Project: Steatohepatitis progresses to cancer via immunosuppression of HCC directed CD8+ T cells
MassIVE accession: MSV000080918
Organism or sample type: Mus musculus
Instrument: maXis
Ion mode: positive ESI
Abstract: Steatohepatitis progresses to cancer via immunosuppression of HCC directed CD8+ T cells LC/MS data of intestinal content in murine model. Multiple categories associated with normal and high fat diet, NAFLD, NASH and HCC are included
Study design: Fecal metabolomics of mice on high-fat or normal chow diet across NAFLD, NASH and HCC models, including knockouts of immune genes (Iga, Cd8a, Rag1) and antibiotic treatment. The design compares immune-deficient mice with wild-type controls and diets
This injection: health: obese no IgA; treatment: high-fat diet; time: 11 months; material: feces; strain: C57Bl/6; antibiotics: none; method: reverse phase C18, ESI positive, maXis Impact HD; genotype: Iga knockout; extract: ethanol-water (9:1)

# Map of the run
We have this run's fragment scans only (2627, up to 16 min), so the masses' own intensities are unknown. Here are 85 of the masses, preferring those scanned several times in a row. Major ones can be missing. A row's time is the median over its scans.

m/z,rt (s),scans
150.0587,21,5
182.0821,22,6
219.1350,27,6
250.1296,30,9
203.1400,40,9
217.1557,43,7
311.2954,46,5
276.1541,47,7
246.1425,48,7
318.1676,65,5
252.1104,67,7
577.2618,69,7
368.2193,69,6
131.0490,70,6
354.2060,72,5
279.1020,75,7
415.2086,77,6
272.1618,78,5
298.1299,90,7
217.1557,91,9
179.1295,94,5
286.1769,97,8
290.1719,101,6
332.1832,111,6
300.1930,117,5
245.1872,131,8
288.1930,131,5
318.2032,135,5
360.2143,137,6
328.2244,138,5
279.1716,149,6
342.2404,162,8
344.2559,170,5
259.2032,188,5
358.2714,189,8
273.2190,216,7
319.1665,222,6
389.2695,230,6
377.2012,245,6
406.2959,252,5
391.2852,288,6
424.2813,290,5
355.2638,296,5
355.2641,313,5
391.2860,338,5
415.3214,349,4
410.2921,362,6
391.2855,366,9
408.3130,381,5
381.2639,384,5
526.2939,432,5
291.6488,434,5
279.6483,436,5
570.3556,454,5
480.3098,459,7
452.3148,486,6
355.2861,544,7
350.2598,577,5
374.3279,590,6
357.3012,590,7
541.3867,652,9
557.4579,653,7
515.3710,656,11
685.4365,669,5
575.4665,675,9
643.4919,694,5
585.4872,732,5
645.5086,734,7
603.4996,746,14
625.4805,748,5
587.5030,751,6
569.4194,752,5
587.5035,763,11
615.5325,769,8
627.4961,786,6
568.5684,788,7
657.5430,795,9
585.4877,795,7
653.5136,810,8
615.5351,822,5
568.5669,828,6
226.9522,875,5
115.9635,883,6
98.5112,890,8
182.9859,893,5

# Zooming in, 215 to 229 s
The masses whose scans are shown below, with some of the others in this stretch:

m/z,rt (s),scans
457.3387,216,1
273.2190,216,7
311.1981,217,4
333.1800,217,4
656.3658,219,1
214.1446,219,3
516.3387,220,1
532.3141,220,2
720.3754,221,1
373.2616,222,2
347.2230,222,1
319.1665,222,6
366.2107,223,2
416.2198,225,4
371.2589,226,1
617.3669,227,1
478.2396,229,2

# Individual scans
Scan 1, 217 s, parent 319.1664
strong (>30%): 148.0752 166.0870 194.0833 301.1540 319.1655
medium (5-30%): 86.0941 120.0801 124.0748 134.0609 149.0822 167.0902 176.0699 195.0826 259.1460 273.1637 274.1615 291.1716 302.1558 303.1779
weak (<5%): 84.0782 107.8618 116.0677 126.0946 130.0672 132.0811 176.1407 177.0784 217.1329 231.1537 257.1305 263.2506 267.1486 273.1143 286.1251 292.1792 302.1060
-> Likely formula C17H22N2O4 ([M+H]+, ion C17H23N2O4+).
Peaks: 120.0801 = C8H10N+ (C9H13NO4 lost) | 124.0748 = C7H10NO+ (C10H13NO3 lost) | 132.0811 = C9H10N+ (C8H13NO4 lost) | 134.0609 = C8H8NO+ (C9H15NO3 lost) | 148.0752 = C9H10NO+ (C8H13NO3 lost) | 166.0870 = C9H12NO2+ (C8H11NO2 lost) | 176.0699 = C10H10NO2+ (C7H13NO2 lost) | 291.1716 = C16H23N2O3+ (CO lost) | 301.1540 = C17H21N2O3+ (H2O lost) | 319.1655 = C17H23N2O4+ precursor

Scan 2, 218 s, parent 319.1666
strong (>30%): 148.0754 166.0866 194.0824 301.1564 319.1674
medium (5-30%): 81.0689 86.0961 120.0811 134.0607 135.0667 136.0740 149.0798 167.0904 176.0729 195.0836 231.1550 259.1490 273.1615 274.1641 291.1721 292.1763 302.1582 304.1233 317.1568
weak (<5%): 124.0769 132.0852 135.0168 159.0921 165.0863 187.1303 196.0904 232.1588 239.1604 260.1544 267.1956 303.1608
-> By mass alone: 120.0811 C8H10N+, 86.0961 C5H12N+.

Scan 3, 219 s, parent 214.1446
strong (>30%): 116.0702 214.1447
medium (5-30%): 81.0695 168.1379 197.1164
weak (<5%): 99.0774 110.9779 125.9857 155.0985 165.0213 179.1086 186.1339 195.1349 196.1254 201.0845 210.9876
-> Likely formula C11H19NO3 ([M+H]+, ion C11H20NO3+). Class: Carboxylic acids and derivatives. A better scan would help confirm this.
Peaks: 81.0695 = C6H9+ (C5H11NO3 lost) | 116.0702 = C5H10NO2+ (C6H10O lost) | 168.1379 = C10H18NO+ (CH2O2 lost) | 197.1164 = C11H17O3+ (NH3 lost) | 214.1447 = C11H20NO3+ precursor

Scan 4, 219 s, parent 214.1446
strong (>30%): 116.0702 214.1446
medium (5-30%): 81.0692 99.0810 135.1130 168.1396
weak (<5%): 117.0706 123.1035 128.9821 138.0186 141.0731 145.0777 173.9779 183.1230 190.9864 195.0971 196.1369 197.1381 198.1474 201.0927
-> Likely formula C11H19NO3 ([M+H]+, ion C11H20NO3+). Class: Carboxylic acids and derivatives. A better scan would help confirm this.
Peaks: 81.0692 = C6H9+ (C5H11NO3 lost) | 99.0810 = C6H11O+ (C5H9NO2 lost) | 116.0702 = C5H10NO2+ (C6H10O lost) | 214.1446 = C11H20NO3+ precursor

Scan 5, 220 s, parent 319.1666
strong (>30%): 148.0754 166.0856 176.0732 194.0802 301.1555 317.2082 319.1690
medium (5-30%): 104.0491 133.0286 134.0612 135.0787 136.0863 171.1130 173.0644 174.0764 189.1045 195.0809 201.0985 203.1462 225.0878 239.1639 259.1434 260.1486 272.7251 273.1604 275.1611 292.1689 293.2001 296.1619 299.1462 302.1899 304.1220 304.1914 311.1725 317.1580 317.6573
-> Mass differences fit H2O to 301.1555, CH2O2 to 273.1604, C2H4O2 to 259.1434. Tentative formulas, best first: C17H23N2O4+, score 0.90. If right, neutral C17H22N2O4, [M+H]+. Under C17H23N2O4+: assigned ions: 301.1555 C17H21N2O3+, 273.1604 C16H21N2O2+, 259.1434 C15H19N2O2+, 225.0878 C10H13N2O4+, 194.0802 C10H12NO3+, 174.0764 C7H12NO4+, 171.1130 C8H15N2O2+, 166.0856 C9H12NO2+, 148.0754 C9H10NO+, 133.0286 C8H5O2+, 104.0491 C7H6N+.

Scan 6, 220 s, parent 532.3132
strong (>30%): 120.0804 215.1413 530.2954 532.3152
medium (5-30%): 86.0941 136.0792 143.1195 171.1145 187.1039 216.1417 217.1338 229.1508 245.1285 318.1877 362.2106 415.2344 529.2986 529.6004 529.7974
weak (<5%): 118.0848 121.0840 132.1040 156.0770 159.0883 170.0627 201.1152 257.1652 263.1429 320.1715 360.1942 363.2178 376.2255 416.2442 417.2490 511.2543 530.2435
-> Ion formula probably C27H42N5O6+. A better scan would help confirm this.
Peaks: 120.0804 = C8H10N+ | 215.1413 = C13H17N3+• | 217.1338 = C13H17N2O+ | 245.1285 = C14H17N2O2+ | 263.1429 = C19H19O+ | 360.1942 = C24H26NO2+ | 362.2106 = C24H28NO2+ | 363.2178 = C21H31O5+ (C6H11N5O lost) | 415.2344 = C22H31N4O4+ (C5H11NO2 lost) | 417.2490 = C22H33N4O4+ (C5H9NO2 lost) | 532.3152 = C27H42N5O6+ precursor

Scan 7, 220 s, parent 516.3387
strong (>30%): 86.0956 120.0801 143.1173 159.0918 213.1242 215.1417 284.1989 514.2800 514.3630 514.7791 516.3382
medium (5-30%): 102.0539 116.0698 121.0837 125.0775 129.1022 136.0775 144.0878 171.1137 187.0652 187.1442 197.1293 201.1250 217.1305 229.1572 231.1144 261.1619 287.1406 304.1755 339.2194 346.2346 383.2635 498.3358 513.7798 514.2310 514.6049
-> Ion formula probably C24H46N5O7+. A better scan would help confirm this.
Peaks: 86.0956 = C5H12N+ | 116.0698 = C5H10NO2+ | 120.0801 = C8H10N+ | 129.1022 = C6H13N2O+ | 143.1173 = C7H15N2O+ | 159.0918 = C10H11N2+ | 171.1137 = C8H15N2O2+ | 187.1442 = C9H19N2O2+ | 197.1293 = C10H17N2O2+ | 201.1250 = C12H15N3+• | 213.1242 = C10H17N2O3+ | 215.1417 = C13H17N3+• | 229.1572 = C14H19N3+• | 304.1755 = C14H26NO6+ | 339.2194 = C22H29NO2+• | 346.2346 = C16H32N3O5+ (C8H14N2O2 lost) | 383.2635 = C19H35N4O4+ (C5H11NO3 lost) | 516.3382 = C24H46N5O7+ precursor

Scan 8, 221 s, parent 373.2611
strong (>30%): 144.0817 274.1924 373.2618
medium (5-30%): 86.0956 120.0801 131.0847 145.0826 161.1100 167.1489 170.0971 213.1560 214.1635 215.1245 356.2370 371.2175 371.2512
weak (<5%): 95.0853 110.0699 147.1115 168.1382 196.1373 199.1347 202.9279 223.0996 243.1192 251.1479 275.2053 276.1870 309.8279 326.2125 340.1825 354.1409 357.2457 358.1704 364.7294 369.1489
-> Likely formula C21H32N4O2 ([M+H]+, ion C21H33N4O2+). Class: Carboxylic acids and derivatives. A better scan would help confirm this.
Peaks: 86.0956 = C5H12N+ | 95.0853 = C7H11+ | 120.0801 = C8H10N+ | 131.0847 = C10H11+ | 144.0817 = C10H10N+ | 168.1382 = C10H18NO+ | 170.0971 = C12H12N+ | 274.1924 = C16H24N3O+ (C5H9NO lost) | 373.2618 = C21H33N4O2+ precursor

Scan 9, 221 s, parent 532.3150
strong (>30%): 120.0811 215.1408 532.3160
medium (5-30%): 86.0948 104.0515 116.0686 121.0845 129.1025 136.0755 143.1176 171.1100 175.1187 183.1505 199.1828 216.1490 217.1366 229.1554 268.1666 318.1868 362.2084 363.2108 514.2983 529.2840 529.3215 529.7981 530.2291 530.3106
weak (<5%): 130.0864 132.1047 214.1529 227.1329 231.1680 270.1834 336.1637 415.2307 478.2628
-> Ion formula probably C27H42N5O6+.
Peaks: 120.0811 = C8H10N+ | 129.1025 = C6H13N2O+ | 130.0864 = C6H12NO2+ | 136.0755 = C8H10NO+ | 143.1176 = C7H15N2O+ | 175.1187 = C6H15N4O2+ | 215.1408 = C13H17N3+• | 216.1490 = C13H18N3+ | 229.1554 = C11H21N2O3+ | 362.2084 = C19H28N3O4+ (C8H14N2O2 lost)

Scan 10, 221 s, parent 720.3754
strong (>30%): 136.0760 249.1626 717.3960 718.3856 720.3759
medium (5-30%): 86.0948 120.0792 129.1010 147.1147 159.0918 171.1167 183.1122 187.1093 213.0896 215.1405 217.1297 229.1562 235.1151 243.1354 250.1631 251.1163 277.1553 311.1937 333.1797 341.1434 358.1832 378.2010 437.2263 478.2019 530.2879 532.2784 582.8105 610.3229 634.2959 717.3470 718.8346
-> By mass alone: 171.1167 C13H15+, 159.0918 C10H11N2+, 136.0760 C8H10NO+. Possible markers: 159.0918 (tryptophan immonium), 136.0760 (tyrosine immonium).

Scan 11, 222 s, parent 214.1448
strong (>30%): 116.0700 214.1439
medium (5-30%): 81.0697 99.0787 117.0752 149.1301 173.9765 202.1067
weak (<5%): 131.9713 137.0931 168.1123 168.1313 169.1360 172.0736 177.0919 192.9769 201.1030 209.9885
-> Likely formula C11H19NO3 ([M+H]+, ion C11H20NO3+). Class: Carboxylic acids and derivatives. A better scan would help confirm this.
Peaks: 81.0697 = C6H9+ (C5H11NO3 lost) | 116.0700 = C5H10NO2+ (C6H10O lost) | 214.1439 = C11H20NO3+ precursor

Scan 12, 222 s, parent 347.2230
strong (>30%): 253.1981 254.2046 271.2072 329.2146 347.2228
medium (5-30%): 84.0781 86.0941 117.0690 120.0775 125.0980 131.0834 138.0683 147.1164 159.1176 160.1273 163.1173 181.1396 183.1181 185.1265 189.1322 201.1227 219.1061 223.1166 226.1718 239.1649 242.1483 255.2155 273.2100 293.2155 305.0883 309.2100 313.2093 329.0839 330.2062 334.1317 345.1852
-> The ion is C21H31O4+.

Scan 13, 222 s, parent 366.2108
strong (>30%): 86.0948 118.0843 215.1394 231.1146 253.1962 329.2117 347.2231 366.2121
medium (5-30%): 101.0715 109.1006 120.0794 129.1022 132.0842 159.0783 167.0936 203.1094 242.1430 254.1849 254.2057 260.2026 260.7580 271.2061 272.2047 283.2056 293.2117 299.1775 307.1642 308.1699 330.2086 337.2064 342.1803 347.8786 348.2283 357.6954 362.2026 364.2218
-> By mass alone: 129.1022 C6H13N2O+, 109.1006 C8H13+, 101.0715 C4H9N2O+.

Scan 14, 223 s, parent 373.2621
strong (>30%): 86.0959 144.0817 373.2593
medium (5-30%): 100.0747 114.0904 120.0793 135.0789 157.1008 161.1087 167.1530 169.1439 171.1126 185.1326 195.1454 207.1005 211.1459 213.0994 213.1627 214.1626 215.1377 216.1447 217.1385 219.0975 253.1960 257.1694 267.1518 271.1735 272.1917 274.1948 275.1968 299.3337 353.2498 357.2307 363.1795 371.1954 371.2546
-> Ion formula probably C21H33N4O2+. A better scan would help confirm this.

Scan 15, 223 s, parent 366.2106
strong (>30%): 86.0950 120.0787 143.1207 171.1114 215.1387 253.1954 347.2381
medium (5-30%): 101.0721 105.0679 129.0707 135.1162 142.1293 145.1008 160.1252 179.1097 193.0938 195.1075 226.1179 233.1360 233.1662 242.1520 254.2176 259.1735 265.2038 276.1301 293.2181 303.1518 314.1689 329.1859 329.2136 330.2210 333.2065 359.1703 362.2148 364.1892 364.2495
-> By mass alone: 145.1008 C11H13+, 135.1162 C10H15+, 129.0707 C10H9+.

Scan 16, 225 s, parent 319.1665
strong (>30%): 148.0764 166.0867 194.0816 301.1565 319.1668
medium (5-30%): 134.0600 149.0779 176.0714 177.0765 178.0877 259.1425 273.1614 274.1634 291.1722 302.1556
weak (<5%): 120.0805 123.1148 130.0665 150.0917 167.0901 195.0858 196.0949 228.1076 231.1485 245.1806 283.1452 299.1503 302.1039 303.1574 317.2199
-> Likely formula C17H22N2O4 ([M+H]+, ion C17H23N2O4+). A better scan would help confirm this.
Peaks: 120.0805 = C8H10N+ (C9H13NO4 lost) | 134.0600 = C8H8NO+ (C9H15NO3 lost) | 148.0764 = C9H10NO+ (C8H13NO3 lost) | 166.0867 = C9H12NO2+ (C8H11NO2 lost) | 176.0714 = C10H10NO2+ (C7H13NO2 lost) | 194.0816 = C10H12NO3+ (C7H11NO lost) | 319.1668 = C17H23N2O4+ precursor

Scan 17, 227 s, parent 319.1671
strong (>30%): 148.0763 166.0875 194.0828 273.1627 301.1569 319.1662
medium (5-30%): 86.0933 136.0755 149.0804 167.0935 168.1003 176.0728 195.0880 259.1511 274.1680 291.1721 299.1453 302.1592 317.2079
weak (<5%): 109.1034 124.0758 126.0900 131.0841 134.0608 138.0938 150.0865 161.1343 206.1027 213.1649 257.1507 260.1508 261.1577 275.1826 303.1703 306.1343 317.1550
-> The ion is C17H23N2O4+. A better scan would help confirm this.

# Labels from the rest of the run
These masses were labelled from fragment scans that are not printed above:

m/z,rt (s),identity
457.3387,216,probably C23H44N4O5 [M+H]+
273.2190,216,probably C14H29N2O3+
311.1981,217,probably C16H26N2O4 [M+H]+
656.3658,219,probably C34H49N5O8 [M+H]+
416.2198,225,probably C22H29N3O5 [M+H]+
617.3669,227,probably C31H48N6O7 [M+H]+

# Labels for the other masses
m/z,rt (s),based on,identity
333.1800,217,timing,probably [M+Na]+ of the molecule that gives 311.1981 (C16H26N2O4)
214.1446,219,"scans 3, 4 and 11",probably C11H19NO3 [M+H]+
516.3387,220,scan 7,tentatively C24H46N5O7+
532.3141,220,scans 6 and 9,tentatively C27H42N5O6+
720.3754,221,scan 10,unlabelled
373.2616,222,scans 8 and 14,probably C21H32N4O2 [M+H]+
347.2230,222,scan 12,probably C21H31O4+
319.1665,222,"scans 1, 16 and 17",probably C17H22N2O4 [M+H]+
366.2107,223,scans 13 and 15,unlabelled
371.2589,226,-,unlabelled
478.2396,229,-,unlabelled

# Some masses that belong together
- At 217 s, 2 masses probably come from one molecule, C16H26N2O4: 311.1981 [M+H]+ and 333.1800 [M+Na]+.